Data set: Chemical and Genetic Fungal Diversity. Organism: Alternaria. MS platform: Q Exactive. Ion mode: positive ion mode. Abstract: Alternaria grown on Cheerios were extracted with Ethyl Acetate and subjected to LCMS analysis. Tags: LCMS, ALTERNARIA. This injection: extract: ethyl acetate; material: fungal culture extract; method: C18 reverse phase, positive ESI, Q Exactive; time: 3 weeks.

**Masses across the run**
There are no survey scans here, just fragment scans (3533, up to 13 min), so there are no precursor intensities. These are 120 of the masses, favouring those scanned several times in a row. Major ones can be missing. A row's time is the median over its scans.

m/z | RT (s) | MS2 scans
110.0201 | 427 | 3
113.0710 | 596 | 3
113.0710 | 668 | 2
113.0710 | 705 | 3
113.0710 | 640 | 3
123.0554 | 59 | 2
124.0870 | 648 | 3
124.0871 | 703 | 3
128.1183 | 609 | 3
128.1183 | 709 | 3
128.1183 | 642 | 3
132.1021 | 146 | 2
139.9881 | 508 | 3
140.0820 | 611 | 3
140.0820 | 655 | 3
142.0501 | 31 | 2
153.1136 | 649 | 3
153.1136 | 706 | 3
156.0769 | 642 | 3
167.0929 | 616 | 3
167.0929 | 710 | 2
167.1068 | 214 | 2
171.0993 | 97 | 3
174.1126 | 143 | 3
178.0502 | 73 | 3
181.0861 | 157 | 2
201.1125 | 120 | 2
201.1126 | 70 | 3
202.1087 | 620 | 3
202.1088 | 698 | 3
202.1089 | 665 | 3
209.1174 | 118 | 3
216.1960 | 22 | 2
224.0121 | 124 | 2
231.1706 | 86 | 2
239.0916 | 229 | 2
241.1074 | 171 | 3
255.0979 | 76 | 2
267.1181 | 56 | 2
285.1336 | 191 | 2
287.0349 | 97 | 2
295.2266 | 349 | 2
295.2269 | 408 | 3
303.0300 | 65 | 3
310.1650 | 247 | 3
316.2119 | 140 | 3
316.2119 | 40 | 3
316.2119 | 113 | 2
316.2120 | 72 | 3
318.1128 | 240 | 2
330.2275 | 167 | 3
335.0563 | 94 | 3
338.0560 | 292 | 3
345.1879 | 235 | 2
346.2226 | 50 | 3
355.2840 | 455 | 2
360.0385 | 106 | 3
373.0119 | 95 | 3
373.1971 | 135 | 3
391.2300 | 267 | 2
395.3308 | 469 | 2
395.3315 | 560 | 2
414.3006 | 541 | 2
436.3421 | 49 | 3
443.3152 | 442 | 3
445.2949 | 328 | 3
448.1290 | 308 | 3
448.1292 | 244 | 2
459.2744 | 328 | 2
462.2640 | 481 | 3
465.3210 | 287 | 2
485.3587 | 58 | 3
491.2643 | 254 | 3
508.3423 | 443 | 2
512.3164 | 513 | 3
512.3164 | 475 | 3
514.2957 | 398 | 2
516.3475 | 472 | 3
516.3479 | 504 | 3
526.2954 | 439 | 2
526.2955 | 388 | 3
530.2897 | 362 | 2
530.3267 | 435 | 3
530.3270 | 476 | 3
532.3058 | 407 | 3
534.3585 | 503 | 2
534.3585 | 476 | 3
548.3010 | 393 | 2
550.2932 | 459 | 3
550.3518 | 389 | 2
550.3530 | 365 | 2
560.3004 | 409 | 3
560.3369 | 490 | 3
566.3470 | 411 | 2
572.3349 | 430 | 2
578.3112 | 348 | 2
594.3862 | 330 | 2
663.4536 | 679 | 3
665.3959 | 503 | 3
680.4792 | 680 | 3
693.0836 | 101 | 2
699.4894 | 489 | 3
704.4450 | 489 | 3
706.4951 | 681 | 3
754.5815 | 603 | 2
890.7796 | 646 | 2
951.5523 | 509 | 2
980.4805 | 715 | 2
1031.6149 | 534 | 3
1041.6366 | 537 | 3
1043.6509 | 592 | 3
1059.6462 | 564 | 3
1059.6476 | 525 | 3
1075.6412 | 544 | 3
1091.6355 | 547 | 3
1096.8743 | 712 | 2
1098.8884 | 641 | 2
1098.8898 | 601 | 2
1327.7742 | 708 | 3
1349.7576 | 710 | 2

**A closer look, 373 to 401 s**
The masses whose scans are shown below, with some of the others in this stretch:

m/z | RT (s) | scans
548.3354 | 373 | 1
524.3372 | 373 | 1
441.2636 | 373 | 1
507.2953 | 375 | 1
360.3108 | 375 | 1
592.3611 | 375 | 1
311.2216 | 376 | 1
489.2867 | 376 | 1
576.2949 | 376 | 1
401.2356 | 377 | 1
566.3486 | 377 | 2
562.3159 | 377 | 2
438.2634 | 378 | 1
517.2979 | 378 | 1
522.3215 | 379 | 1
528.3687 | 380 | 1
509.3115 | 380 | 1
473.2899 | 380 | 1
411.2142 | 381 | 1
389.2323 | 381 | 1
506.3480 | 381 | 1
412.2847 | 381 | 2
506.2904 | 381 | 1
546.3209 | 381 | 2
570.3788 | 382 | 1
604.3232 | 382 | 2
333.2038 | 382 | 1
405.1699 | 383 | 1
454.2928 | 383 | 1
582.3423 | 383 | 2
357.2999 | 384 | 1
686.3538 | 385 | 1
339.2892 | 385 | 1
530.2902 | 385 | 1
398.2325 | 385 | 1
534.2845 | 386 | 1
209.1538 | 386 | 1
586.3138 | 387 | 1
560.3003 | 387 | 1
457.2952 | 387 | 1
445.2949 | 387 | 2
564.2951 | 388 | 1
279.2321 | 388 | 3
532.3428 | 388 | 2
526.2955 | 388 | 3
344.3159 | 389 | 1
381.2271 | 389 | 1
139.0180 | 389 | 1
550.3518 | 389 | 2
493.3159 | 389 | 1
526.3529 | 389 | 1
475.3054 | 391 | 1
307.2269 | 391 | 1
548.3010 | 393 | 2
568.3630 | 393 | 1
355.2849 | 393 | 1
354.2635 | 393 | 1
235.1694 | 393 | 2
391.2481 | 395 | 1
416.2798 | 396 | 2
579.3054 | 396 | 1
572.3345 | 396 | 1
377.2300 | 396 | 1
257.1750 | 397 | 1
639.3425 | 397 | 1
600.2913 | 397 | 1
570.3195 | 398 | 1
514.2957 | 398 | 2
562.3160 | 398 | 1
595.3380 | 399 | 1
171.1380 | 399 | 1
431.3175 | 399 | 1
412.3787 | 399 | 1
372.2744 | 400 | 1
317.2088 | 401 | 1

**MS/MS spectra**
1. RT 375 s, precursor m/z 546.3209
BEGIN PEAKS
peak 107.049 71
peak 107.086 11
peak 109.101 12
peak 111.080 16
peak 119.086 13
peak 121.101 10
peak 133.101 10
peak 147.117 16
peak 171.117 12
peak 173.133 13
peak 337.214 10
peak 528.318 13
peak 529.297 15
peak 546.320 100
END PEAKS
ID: The ion is C34H44NO5+. Estimated probability 0.99.
Annotated peaks: 546.320 = C34H44NO5+ precursor; 173.133 = C13H17+; 171.117 = C13H15+; 147.117 = C11H15+; 133.101 = C10H13+; 119.086 = C9H11+; 111.080 = C7H11O+; 109.101 = C8H13+; 107.086 = C8H11+; 107.049 = C7H7O+

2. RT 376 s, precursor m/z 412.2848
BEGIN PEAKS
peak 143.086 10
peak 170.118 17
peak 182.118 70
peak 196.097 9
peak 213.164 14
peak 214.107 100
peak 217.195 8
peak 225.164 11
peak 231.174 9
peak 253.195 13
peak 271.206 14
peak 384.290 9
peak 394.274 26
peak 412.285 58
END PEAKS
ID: The ion is C26H38NO3+. Estimated probability 0.99. Class: Prenol lipids.
Annotated peaks: 412.285 = C26H38NO3+ precursor; 394.274 = C26H36NO2+ (H2O lost); 384.290 = C25H38NO2+ (CO lost); 271.206 = C19H27O+; 253.195 = C19H25+; 231.174 = C16H23O+; 225.164 = C17H21+; 217.195 = C16H25+; 213.164 = C16H21+; 196.097 = C10H14NO3+; 182.118 = C10H16NO2+; 170.118 = C9H16NO2+; 143.086 = C11H11+

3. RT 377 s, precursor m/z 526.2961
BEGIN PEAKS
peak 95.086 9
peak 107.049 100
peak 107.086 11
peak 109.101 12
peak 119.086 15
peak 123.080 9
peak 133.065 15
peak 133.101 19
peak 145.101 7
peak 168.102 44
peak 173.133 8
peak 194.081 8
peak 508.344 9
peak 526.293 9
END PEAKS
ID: Ion formula probably C34H40NO4+. Another ion of the same compound would help confirm this. Estimated probability 0.87.
Annotated peaks: 526.293 = C34H40NO4+ precursor; 194.081 = C10H12NO3+; 173.133 = C13H17+; 168.102 = C9H14NO2+; 145.101 = C11H13+; 133.101 = C10H13+; 133.065 = C9H9O+; 123.080 = C8H11O+; 119.086 = C9H11+; 109.101 = C8H13+; 107.086 = C8H11+; 107.049 = C7H7O+; 95.086 = C7H11+

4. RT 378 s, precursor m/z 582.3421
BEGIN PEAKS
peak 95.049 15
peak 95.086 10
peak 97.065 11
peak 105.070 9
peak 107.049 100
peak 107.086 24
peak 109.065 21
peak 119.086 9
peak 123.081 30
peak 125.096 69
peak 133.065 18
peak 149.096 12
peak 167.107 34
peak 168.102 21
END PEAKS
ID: Tentative formulas, best first: C34H48NO7+ 0.81. Under C34H48NO7+: peaks explained: 168.102 C9H14NO2+, 167.107 C10H15O2+, 149.096 C10H13O+, 133.065 C9H9O+, 125.096 C8H13O+, 123.081 C8H11O+, 119.086 C9H11+, 109.065 C7H9O+, 107.086 C8H11+, 107.049 C7H7O+, 105.070 C8H9+, 97.065 C6H9O+, 95.086 C7H11+, 95.049 C6H7O+.

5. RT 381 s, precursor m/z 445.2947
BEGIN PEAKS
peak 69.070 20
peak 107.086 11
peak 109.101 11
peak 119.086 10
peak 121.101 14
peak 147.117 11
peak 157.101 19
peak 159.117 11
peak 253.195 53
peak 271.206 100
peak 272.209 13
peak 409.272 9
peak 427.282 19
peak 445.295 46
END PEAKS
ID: The ion is C27H41O5+. Estimated probability 1.00. Class: Steroids and steroid derivatives.
Annotated peaks: 445.295 = C27H41O5+ precursor; 271.206 = C19H27O+; 253.195 = C19H25+; 159.117 = C12H15+; 157.101 = C12H13+; 147.117 = C11H15+; 119.086 = C9H11+; 109.101 = C8H13+; 107.086 = C8H11+; 69.070 = C5H9+

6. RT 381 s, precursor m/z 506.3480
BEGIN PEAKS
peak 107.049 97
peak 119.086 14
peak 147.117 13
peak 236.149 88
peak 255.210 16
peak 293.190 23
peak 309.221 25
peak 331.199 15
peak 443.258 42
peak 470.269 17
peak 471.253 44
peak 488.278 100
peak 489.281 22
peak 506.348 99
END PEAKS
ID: lyso-DGTS or lyso-DGTA betaine lipid; LDGTS 19:5; C29H47NO6; [M+H]+. The chain is known only by its carbons and double bonds.
Annotated peaks: 506.348 = C29H48NO6+ precursor; 255.210 = C19H27+; 236.149 = C10H22NO5+; 147.117 = C11H15+; 119.086 = C9H11+; 107.049 = C7H7O+

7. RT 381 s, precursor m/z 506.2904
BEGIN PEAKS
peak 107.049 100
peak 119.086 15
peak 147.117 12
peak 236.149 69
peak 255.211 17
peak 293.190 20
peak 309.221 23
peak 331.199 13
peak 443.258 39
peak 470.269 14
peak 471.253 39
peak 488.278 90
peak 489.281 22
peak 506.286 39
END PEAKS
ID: The ion is C31H40NO5+. Estimated probability 0.99.
Annotated peaks: 506.286 = C31H40NO5+ precursor; 488.278 = C31H38NO4+ (H2O lost); 471.253 = C31H35O4+ (H2O + NH3 lost); 470.269 = C31H36NO3+ (2 H2O lost); 443.258 = C30H35O3+ (CH5NO2 lost); 309.221 = C22H29O+; 293.190 = C21H25O+; 255.211 = C19H27+; 236.149 = C10H22NO5+; 147.117 = C11H15+; 119.086 = C9H11+; 107.049 = C7H7O+

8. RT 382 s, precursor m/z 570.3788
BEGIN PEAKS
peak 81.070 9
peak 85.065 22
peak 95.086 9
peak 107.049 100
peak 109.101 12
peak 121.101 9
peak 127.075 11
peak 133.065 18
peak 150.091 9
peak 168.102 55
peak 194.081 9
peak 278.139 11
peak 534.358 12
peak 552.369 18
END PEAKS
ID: The ion is C34H52NO6+. Estimated probability 0.95.
Annotated peaks: 552.369 = C34H50NO5+ (H2O lost); 534.358 = C34H48NO4+ (2 H2O lost); 278.139 = C15H20NO4+; 194.081 = C10H12NO3+; 168.102 = C9H14NO2+; 150.091 = C9H12NO+; 133.065 = C9H9O+; 127.075 = C7H11O2+; 109.101 = C8H13+; 107.049 = C7H7O+; 95.086 = C7H11+; 85.065 = C5H9O+; 81.070 = C6H9+

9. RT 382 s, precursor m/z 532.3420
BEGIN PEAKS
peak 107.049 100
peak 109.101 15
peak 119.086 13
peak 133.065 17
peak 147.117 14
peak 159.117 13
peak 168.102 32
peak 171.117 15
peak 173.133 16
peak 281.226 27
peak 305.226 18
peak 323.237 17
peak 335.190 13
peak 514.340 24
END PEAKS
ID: Tentative formulas, best first: C34H46NO4+ 0.60. Under C34H46NO4+: peaks explained: 323.237 C23H31O+, 305.226 C23H29+, 281.226 C21H29+, 173.133 C13H17+, 171.117 C13H15+, 168.102 C9H14NO2+, 159.117 C12H15+, 147.117 C11H15+, 133.065 C9H9O+, 119.086 C9H11+, 109.101 C8H13+, 107.049 C7H7O+.

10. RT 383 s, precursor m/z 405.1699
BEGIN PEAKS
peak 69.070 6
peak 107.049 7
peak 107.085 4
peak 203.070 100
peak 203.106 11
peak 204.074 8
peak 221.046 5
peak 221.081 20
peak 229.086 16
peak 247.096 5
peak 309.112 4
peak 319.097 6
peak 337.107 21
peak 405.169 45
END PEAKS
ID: The ion is C25H25O5+. Estimated probability 0.93.
Annotated peaks: 405.169 = C25H25O5+ precursor; 337.107 = C20H17O5+ (C5H8 lost); 319.097 = C20H15O4+ (C5H10O lost); 247.096 = C14H15O4+; 229.086 = C14H13O3+; 221.081 = C12H13O4+; 203.106 = C13H15O2+; 203.070 = C12H11O3+; 107.085 = C8H11+; 107.049 = C7H7O+; 69.070 = C5H9+

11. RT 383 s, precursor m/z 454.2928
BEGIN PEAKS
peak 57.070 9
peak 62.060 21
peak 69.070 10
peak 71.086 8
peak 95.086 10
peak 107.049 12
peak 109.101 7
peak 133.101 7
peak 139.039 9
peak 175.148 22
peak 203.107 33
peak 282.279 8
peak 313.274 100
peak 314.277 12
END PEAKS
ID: Level 3: LPE 16:0 | C21H44NO7P | [M+H]+.
Annotated peaks: 313.274 = C19H37O3+; 282.279 = C18H36NO+; 203.107 = C13H15O2+; 175.148 = C13H19+; 139.039 = C7H7O3+; 133.101 = C10H13+; 109.101 = C8H13+; 107.049 = C7H7O+; 95.086 = C7H11+; 71.086 = C5H11+; 69.070 = C5H9+; 62.060 = C2H8NO+; 57.070 = C4H9+

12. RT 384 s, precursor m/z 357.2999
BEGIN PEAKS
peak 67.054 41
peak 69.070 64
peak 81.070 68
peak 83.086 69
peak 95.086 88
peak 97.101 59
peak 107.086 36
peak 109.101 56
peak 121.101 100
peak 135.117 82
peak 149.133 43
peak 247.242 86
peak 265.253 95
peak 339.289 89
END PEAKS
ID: MG 18:1, C21H40O4, [M+H]+ (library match). Compound class: monoacylglycerol.
Annotated peaks: 339.289 = C21H39O3+ (H2O lost); 265.253 = C18H33O+ (C3H8O3 lost); 247.242 = C18H31+; 149.133 = C11H17+; 135.117 = C10H15+; 109.101 = C8H13+; 107.086 = C8H11+; 97.101 = C7H13+; 95.086 = C7H11+; 83.086 = C6H11+; 81.070 = C6H9+; 69.070 = C5H9+; 67.054 = C5H7+

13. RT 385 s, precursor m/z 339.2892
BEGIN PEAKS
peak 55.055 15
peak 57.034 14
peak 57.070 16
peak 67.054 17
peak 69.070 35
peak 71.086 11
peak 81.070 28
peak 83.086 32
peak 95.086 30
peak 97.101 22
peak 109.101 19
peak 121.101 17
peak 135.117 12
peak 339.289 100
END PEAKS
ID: Appears at about the same time as scan 12, and together they fit one molecule, C21H40O4, as [M+H]+ there and [M+H-H2O]+ here. The ion is then C21H39O3+.
Annotated peaks: 339.289 = C21H39O3+ precursor; 135.117 = C10H15+; 109.101 = C8H13+; 97.101 = C7H13+; 95.086 = C7H11+; 83.086 = C6H11+; 81.070 = C6H9+; 71.086 = C5H11+; 69.070 = C5H9+; 67.054 = C5H7+; 57.070 = C4H9+; 57.034 = C3H5O+; 55.055 = C4H7+

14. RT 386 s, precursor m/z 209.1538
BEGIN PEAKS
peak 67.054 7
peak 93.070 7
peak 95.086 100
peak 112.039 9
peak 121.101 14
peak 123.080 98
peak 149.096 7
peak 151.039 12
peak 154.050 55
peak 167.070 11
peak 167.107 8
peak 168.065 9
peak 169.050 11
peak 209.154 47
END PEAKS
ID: The ion is C13H21O2+. Estimated probability 1.00.
Annotated peaks: 209.154 = C13H21O2+ precursor; 167.107 = C10H15O2+ (C3H6 lost); 149.096 = C10H13O+ (C3H8O lost); 123.080 = C8H11O+ (C5H10O lost); 95.086 = C7H11+; 93.070 = C7H9+; 67.054 = C5H7+
Structure candidates for C13H20O2 [M+H]+, most likely first: CC1CC=C2C(C)(C)CC(=O)CC2(C)O1 (14%); not listed (86%)

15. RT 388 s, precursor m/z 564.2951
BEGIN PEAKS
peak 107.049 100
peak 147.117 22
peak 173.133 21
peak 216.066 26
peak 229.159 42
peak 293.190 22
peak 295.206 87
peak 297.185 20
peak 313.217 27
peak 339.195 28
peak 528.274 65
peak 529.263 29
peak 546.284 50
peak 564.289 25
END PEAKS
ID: Ion formula probably C33H42NO7+. Estimated probability 0.58.
Annotated peaks: 564.289 = C33H42NO7+ precursor; 546.284 = C33H40NO6+ (H2O lost); 528.274 = C33H38NO5+ (2 H2O lost); 339.195 = C22H27O3+; 313.217 = C21H29O2+; 297.185 = C20H25O2+; 295.206 = C21H27O+; 293.190 = C21H25O+; 229.159 = C16H21O+; 216.066 = C12H10NO3+; 173.133 = C13H17+; 147.117 = C11H15+; 107.049 = C7H7O+

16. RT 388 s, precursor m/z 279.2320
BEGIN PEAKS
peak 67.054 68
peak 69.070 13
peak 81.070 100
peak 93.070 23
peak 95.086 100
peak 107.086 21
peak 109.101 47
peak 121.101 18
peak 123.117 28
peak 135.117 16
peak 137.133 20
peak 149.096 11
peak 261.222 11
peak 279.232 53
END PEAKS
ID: The ion is C18H31O2+. Estimated probability 1.00.
Annotated peaks: 279.232 = C18H31O2+ precursor; 261.222 = C18H29O+ (H2O lost); 149.096 = C10H13O+; 137.133 = C10H17+; 135.117 = C10H15+; 123.117 = C9H15+; 109.101 = C8H13+; 107.086 = C8H11+; 95.086 = C7H11+; 93.070 = C7H9+; 81.070 = C6H9+; 69.070 = C5H9+; 67.054 = C5H7+

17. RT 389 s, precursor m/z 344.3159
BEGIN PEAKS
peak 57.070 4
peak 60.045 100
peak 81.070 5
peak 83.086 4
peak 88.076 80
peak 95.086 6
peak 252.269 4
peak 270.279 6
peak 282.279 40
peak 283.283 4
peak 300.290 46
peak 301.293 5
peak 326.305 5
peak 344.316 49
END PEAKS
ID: C20H42NO3+; most likely C20H41NO3 as [M+H]+. No structure assigned. Estimated probability 0.70.
Annotated peaks: 344.316 = C20H42NO3+ precursor; 326.305 = C20H40NO2+ (H2O lost); 300.290 = C18H38NO2+ (C2H4O lost); 282.279 = C18H36NO+ (C2H6O2 lost); 270.279 = C17H36NO+ (C3H6O2 lost); 252.269 = C17H34N+ (C3H8O3 lost); 95.086 = C7H11+; 88.076 = C4H10NO+; 83.086 = C6H11+; 81.070 = C6H9+; 60.045 = C2H6NO+; 57.070 = C4H9+
Structure candidates for C20H41NO3 [M+H]+, most likely first: 4-(hydroxymethyl)-2-methyl-6-tetradecyl-1,3-oxazinan-5-ol, CCCCCCCCCCCCCCC1OC(C)NC(CO)C1O (39%); not listed (61%)

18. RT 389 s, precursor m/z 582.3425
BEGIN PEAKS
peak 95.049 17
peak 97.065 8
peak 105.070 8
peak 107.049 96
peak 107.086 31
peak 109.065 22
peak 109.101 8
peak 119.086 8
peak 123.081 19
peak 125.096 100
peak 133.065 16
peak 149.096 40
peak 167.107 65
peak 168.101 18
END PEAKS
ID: Tentative formulas, best first: C34H48NO7+ 0.80. Under C34H48NO7+: fragment formulas: 168.101 C9H14NO2+, 167.107 C10H15O2+, 149.096 C10H13O+, 133.065 C9H9O+, 125.096 C8H13O+, 123.081 C8H11O+, 119.086 C9H11+, 109.101 C8H13+, 109.065 C7H9O+, 107.086 C8H11+, 107.049 C7H7O+, 105.070 C8H9+, 97.065 C6H9O+, 95.049 C6H7O+.

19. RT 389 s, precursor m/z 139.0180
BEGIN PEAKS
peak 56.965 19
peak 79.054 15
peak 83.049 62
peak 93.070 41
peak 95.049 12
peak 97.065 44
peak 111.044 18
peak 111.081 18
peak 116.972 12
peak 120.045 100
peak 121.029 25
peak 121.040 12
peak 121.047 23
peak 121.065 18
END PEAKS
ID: Probably not a sample metabolite as such: calcium adduct ion, CaC4H7N2O+. This scan alone may not settle the call. Estimated probability 0.77.

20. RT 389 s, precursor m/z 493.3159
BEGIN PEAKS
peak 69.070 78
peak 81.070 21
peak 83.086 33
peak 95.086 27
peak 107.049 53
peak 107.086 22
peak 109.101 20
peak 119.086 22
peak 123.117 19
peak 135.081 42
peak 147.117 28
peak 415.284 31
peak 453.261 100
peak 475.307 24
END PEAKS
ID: Ion formula probably C28H45O7+. Estimated probability 0.78.
Annotated peaks: 475.307 = C28H43O6+ (H2O lost); 415.284 = C26H39O4+ (C2H6O3 lost); 147.117 = C11H15+; 135.081 = C9H11O+; 123.117 = C9H15+; 119.086 = C9H11+; 109.101 = C8H13+; 107.086 = C8H11+; 107.049 = C7H7O+; 95.086 = C7H11+; 83.086 = C6H11+; 81.070 = C6H9+; 69.070 = C5H9+

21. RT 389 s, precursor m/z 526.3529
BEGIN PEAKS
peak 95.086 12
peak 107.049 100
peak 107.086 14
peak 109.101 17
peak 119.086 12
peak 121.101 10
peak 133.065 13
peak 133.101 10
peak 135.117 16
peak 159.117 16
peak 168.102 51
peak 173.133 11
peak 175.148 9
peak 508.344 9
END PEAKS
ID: The ion is C32H48NO5+. Estimated probability 0.98.
Annotated peaks: 508.344 = C32H46NO4+ (H2O lost); 175.148 = C13H19+; 173.133 = C13H17+; 168.102 = C9H14NO2+; 159.117 = C12H15+; 135.117 = C10H15+; 133.101 = C10H13+; 133.065 = C9H9O+; 119.086 = C9H11+; 109.101 = C8H13+; 107.086 = C8H11+; 107.049 = C7H7O+; 95.086 = C7H11+

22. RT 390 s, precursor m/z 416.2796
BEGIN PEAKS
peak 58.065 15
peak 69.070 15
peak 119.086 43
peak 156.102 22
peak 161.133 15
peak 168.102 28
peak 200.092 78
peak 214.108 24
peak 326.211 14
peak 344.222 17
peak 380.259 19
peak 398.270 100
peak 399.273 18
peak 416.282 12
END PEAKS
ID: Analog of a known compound (CCC(C)c1c(O)c(C(=O)C2C3C(C)CC(C)CC3C=CC2C2(C)OC2C)c(O)n1C); mass difference -14.0157, -CH2. Likely C25H37NO4, observed as [M+H]+. Treat the relationship as a lead only.
Annotated peaks: 416.282 = C25H38NO4+ precursor; 398.270 = C25H36NO3+ (H2O lost); 380.259 = C25H34NO2+ (2 H2O lost); 344.222 = C21H30NO3+ (C4H8O lost); 326.211 = C21H28NO2+ (C4H10O2 lost); 214.108 = C10H16NO4+; 200.092 = C9H14NO4+; 168.102 = C9H14NO2+; 161.133 = C12H17+; 156.102 = C8H14NO2+; 119.086 = C9H11+; 69.070 = C5H9+

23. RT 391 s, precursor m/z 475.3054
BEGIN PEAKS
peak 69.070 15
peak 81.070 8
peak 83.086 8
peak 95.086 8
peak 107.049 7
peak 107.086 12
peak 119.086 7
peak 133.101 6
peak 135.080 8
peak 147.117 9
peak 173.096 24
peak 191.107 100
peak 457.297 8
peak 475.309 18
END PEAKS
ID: The ion is C28H43O6+. Estimated probability 1.00.
Annotated peaks: 475.309 = C28H43O6+ precursor; 457.297 = C28H41O5+ (H2O lost); 191.107 = C12H15O2+; 173.096 = C12H13O+; 147.117 = C11H15+; 135.080 = C9H11O+; 133.101 = C10H13+; 119.086 = C9H11+; 107.086 = C8H11+; 107.049 = C7H7O+; 95.086 = C7H11+; 83.086 = C6H11+; 81.070 = C6H9+; 69.070 = C5H9+

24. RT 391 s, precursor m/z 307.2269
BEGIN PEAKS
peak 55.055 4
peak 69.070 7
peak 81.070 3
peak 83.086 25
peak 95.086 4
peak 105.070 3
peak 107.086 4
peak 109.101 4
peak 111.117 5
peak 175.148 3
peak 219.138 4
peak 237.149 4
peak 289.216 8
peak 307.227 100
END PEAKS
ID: The ion is C19H31O3+. Estimated probability 1.00.
Annotated peaks: 307.227 = C19H31O3+ precursor; 289.216 = C19H29O2+ (H2O lost); 237.149 = C14H21O3+ (C5H10 lost); 219.138 = C14H19O2+ (C5H12O lost); 175.148 = C13H19+; 111.117 = C8H15+; 109.101 = C8H13+; 107.086 = C8H11+; 105.070 = C8H9+; 95.086 = C7H11+; 83.086 = C6H11+; 81.070 = C6H9+; 69.070 = C5H9+; 55.055 = C4H7+

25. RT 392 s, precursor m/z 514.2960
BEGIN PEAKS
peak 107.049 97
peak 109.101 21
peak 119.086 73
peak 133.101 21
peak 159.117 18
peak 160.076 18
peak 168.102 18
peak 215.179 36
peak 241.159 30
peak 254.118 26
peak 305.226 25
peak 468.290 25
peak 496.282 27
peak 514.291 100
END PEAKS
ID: Tentative formulas, best first: C33H40NO4+ 0.82. Under C33H40NO4+: assigned product ions: 468.290 C32H38NO2+, 305.226 C23H29+, 254.118 C16H16NO2+, 241.159 C17H21O+, 215.179 C16H23+, 168.102 C9H14NO2+, 160.076 C10H10NO+, 159.117 C12H15+, 133.101 C10H13+, 119.086 C9H11+, 109.101 C8H13+, 107.049 C7H7O+. Mass differences fit CH2O2 to 468.290.

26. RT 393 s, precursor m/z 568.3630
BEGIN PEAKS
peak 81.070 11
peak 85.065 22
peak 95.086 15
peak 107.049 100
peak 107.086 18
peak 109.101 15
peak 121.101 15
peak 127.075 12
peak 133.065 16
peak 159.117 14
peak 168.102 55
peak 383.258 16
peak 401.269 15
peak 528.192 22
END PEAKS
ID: Tentative formulas, best first: C34H50NO6+ 0.76. Under C34H50NO6+: fragments: 401.269 C25H37O4+, 383.258 C25H35O3+, 168.102 C9H14NO2+, 159.117 C12H15+, 133.065 C9H9O+, 127.075 C7H11O2+, 109.101 C8H13+, 107.086 C8H11+, 107.049 C7H7O+, 95.086 C7H11+, 85.065 C5H9O+, 81.070 C6H9+.

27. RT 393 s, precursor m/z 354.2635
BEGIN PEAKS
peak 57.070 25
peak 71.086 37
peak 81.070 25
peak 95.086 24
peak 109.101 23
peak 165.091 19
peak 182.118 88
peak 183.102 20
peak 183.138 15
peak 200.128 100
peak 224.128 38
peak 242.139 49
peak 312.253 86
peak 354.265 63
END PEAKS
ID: The ion is C20H36NO4+. Estimated probability 1.00.
Annotated peaks: 354.265 = C20H36NO4+ precursor; 312.253 = C18H34NO3+ (C2H2O lost); 242.139 = C12H20NO4+; 224.128 = C12H18NO3+; 200.128 = C10H18NO3+; 183.138 = C11H19O2+; 183.102 = C10H15O3+; 182.118 = C10H16NO2+; 165.091 = C10H13O2+; 109.101 = C8H13+; 95.086 = C7H11+; 81.070 = C6H9+; 71.086 = C5H11+; 57.070 = C4H9+

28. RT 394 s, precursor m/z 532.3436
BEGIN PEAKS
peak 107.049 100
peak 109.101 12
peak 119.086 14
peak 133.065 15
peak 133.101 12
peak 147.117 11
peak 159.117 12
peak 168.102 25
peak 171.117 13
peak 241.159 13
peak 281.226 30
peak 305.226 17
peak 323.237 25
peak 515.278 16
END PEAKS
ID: Tentative formulas, best first: C34H46NO4+ 0.16. Low-mass fragments fit 171.117 C13H15+, 159.117 C12H15+, 147.117 C11H15+, 133.101 C10H13+, 119.086 C9H11+, 109.101 C8H13+, 107.049 C7H7O+.

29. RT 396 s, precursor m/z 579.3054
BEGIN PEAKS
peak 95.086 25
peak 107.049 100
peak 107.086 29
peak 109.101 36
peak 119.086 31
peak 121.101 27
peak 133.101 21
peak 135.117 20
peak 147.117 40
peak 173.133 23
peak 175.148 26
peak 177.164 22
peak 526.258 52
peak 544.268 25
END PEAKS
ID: Ion formula probably C33H43N2O7+. This scan alone may not settle the call. Estimated probability 0.64.
Annotated peaks: 544.268 = C33H38NO6+ (H2O + NH3 lost); 526.258 = C33H36NO5+ (2 H2O + NH3 lost); 177.164 = C13H21+; 175.148 = C13H19+; 173.133 = C13H17+; 147.117 = C11H15+; 135.117 = C10H15+; 133.101 = C10H13+; 119.086 = C9H11+; 109.101 = C8H13+; 107.086 = C8H11+; 107.049 = C7H7O+; 95.086 = C7H11+

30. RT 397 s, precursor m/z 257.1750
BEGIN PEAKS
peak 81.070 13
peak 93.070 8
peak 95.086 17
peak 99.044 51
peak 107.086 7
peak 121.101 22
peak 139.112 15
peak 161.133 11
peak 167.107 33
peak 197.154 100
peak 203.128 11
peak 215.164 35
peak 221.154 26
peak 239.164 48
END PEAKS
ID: The ion is C14H25O4+. Estimated probability 0.99.
Annotated peaks: 239.164 = C14H23O3+ (H2O lost); 221.154 = C14H21O2+ (2 H2O lost); 215.164 = C12H23O3+ (C2H2O lost); 203.128 = C10H19O4+ (C4H6 lost); 197.154 = C12H21O2+ (C2H4O2 lost); 167.107 = C10H15O2+ (C4H10O2 lost); 161.133 = C12H17+; 139.112 = C9H15O+; 107.086 = C8H11+; 99.044 = C5H7O2+; 95.086 = C7H11+; 93.070 = C7H9+; 81.070 = C6H9+

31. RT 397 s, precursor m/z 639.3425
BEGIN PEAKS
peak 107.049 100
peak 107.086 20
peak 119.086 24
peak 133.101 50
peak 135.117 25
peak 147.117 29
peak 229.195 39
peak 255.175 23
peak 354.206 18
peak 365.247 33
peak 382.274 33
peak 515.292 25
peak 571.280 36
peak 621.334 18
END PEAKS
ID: Tentative formulas, best first: C39H47N2O6+ 0.47. Mass differences fit H2O to 621.334, C5H8 to 571.280. Low-mass fragments fit 147.117 C11H15+, 135.117 C10H15+, 133.101 C10H13+, 119.086 C9H11+, 107.086 C8H11+, 107.049 C7H7O+.

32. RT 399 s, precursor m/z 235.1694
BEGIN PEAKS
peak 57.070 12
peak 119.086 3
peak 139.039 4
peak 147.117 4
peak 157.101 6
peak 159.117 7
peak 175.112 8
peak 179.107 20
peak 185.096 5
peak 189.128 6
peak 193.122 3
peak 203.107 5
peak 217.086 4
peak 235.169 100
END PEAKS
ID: [M+H]+ of C15H22O2, probably 3,5-Ditert-butyl-4-hydroxybenzaldehyde, CC(C)(C)c1cc(C=O)cc(C(C)(C)C)c1O. Estimated probability 0.78.
Annotated peaks: 235.169 = C15H23O2+ precursor; 193.122 = C12H17O2+ (C3H6 lost); 189.128 = C13H17O+ (C2H6O lost); 179.107 = C11H15O2+ (*c1cc(C=O)cc(C(C)(C)C)c1O); 175.112 = C12H15O+ (C3H8O lost); 159.117 = C12H15+ (C3H8O2 lost); 157.101 = C12H13+; 147.117 = C11H15+ (C4H8O2 lost); 119.086 = C9H11+; 57.070 = C4H9+ (*C(C)(C)C)
Structure candidates for C15H22O2 [M+H]+, most likely first: 3,5-Ditert-butyl-4-hydroxybenzaldehyde, CC(C)(C)c1cc(C=O)cc(C(C)(C)C)c1O (78%); 3,5-Di-tert-butylsalicylaldehyde, CC(C)(C)c1cc(C=O)c(O)c(C(C)(C)C)c1 (5%); not listed (17%)

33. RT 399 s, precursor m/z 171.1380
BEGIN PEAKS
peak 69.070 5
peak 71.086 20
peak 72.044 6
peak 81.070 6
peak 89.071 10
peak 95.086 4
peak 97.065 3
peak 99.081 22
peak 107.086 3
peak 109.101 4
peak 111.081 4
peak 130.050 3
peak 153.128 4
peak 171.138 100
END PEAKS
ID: C10H19O2+; most likely C10H18O2 as [M+H]+. No structure assigned. Estimated probability 0.97.
Annotated peaks: 171.138 = C10H19O2+ precursor; 153.128 = C10H17O+ (H2O lost); 111.081 = C7H11O+ (C3H8O lost); 109.101 = C8H13+ (C2H6O2 lost); 107.086 = C8H11+; 99.081 = C6H11O+ (C4H8O lost); 97.065 = C6H9O+ (C4H10O lost); 95.086 = C7H11+ (C3H8O2 lost); 81.070 = C6H9+ (C4H10O2 lost); 71.086 = C5H11+; 69.070 = C5H9+
Structure candidates for C10H18O2 [M+H]+, most likely first: 3-methylnonane-2,4-dione, CCCCCC(=O)C(C)C(C)=O (12%); not listed (88%)

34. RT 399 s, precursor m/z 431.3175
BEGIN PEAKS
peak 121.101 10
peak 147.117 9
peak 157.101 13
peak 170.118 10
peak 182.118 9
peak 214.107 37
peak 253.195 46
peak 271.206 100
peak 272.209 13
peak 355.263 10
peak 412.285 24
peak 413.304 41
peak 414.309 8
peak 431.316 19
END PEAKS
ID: C27H43O4+; most likely C27H42O4 as [M+H]+. No structure assigned. Estimated probability 0.97. Class: Steroids and steroid derivatives.
Annotated peaks: 431.316 = C27H43O4+ precursor; 413.304 = C27H41O3+ (H2O lost); 355.263 = C24H35O2+ (C3H8O2 lost); 271.206 = C19H27O+; 253.195 = C19H25+; 157.101 = C12H13+; 147.117 = C11H15+

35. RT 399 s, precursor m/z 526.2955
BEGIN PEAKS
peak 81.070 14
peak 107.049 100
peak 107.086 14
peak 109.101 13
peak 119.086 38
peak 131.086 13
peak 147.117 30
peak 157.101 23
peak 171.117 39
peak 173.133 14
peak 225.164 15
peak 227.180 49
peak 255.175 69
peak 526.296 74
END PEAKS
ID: The ion is C34H40NO4+. Estimated probability 0.93.
Annotated peaks: 526.296 = C34H40NO4+ precursor; 255.175 = C18H23O+; 227.180 = C17H23+; 225.164 = C17H21+; 173.133 = C13H17+; 171.117 = C13H15+; 157.101 = C12H13+; 147.117 = C11H15+; 131.086 = C10H11+; 119.086 = C9H11+; 109.101 = C8H13+; 107.086 = C8H11+; 107.049 = C7H7O+; 81.070 = C6H9+

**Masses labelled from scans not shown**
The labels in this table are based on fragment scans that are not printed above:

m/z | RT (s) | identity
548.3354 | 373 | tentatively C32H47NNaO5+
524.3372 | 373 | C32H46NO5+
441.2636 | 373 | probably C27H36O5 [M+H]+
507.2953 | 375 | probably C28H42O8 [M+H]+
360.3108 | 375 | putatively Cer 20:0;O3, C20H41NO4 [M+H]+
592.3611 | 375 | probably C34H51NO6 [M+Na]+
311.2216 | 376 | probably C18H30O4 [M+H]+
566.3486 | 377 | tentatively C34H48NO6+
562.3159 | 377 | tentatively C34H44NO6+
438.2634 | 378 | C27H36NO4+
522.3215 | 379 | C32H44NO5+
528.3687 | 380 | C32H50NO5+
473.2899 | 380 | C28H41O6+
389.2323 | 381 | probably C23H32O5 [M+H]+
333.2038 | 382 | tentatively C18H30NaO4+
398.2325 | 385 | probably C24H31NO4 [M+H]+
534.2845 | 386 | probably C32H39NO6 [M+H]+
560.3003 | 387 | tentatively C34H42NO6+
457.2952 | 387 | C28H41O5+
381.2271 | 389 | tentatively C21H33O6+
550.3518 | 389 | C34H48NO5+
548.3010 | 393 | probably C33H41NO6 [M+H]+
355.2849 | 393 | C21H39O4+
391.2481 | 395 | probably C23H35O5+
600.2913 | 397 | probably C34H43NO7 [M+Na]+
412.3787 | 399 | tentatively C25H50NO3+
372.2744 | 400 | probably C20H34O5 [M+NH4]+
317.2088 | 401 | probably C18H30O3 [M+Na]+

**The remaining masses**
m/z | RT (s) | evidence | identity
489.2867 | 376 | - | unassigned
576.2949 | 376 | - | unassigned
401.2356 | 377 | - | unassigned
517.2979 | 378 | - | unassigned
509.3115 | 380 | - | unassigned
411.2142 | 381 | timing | probably [M+Na]+ of the molecule that gives 389.2323 (C23H32O5)
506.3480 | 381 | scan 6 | LDGTS 19:5, C29H47NO6 [M+H]+
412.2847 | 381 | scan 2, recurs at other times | C26H38NO3+ (perhaps background, or a peak's tail)
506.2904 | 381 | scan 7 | C31H40NO5+
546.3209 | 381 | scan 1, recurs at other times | C34H44NO5+ (perhaps background, or a peak's tail)
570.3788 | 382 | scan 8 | C34H52NO6+
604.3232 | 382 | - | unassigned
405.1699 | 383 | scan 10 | C25H25O5+
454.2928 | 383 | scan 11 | LPE 16:0, C21H44NO7P [M+H]+
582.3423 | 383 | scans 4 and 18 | unassigned
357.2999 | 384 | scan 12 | putatively MG 18:1, C21H40O4 [M+H]+
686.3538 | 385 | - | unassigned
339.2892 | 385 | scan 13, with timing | probably [M+H-H2O]+ of the molecule that gives 357.2999 (putatively MG 18:1)
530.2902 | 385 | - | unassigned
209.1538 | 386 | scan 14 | C13H21O2+
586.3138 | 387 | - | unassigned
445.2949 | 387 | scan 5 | C27H41O5+
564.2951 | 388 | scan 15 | tentatively C33H42NO7+
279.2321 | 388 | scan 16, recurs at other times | C18H31O2+ (perhaps background, or a peak's tail)
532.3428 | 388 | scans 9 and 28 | unassigned
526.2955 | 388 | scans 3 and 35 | tentatively C34H40NO4+
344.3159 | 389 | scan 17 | probably C20H41NO3 [M+H]+
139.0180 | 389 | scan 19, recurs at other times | probably a calcium adduct ion (perhaps background, or a peak's tail)
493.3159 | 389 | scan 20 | tentatively C28H45O7+
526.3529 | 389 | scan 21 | C32H48NO5+
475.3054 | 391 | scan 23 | C28H43O6+
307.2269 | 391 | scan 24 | C19H31O3+
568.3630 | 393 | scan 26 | unassigned
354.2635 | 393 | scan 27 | C20H36NO4+
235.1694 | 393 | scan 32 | likely 3,5-Ditert-butyl-4-hydroxybenzaldehyde, C15H22O2 [M+H]+, usually a lab contaminant
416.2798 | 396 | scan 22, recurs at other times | probably C25H37NO4 [M+H]+ (perhaps background, or a peak's tail)
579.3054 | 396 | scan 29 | tentatively C33H43N2O7+
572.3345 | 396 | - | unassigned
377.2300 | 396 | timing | probably [M+Na]+ of the molecule that gives 372.2744 (C20H34O5)
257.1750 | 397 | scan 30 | C14H25O4+
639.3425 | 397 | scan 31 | unassigned
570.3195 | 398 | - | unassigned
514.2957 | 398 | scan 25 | unassigned
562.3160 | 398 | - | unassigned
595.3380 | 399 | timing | probably [M+NH4]+ of the molecule that gives 600.2913 (C34H43NO7)
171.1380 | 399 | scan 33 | probably C10H18O2 [M+H]+
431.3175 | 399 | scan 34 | probably C27H42O4 [M+H]+

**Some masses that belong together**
- At 381 s, 2 masses probably come from one molecule, C23H32O5: 389.2323 [M+H]+ and 411.2142 [M+Na]+.
- At 384 s, 2 masses probably come from one molecule, putatively MG 18:1 (C21H40O4): 357.2999 [M+H]+ and 339.2892 [M+H-H2O]+.
- At 397 s, 2 masses probably come from one molecule, C34H43NO7: 600.2913 [M+Na]+ and 595.3380 [M+NH4]+.
- At 400 s, 2 masses probably come from one molecule, C20H34O5: 372.2744 [M+NH4]+ and 377.2300 [M+Na]+.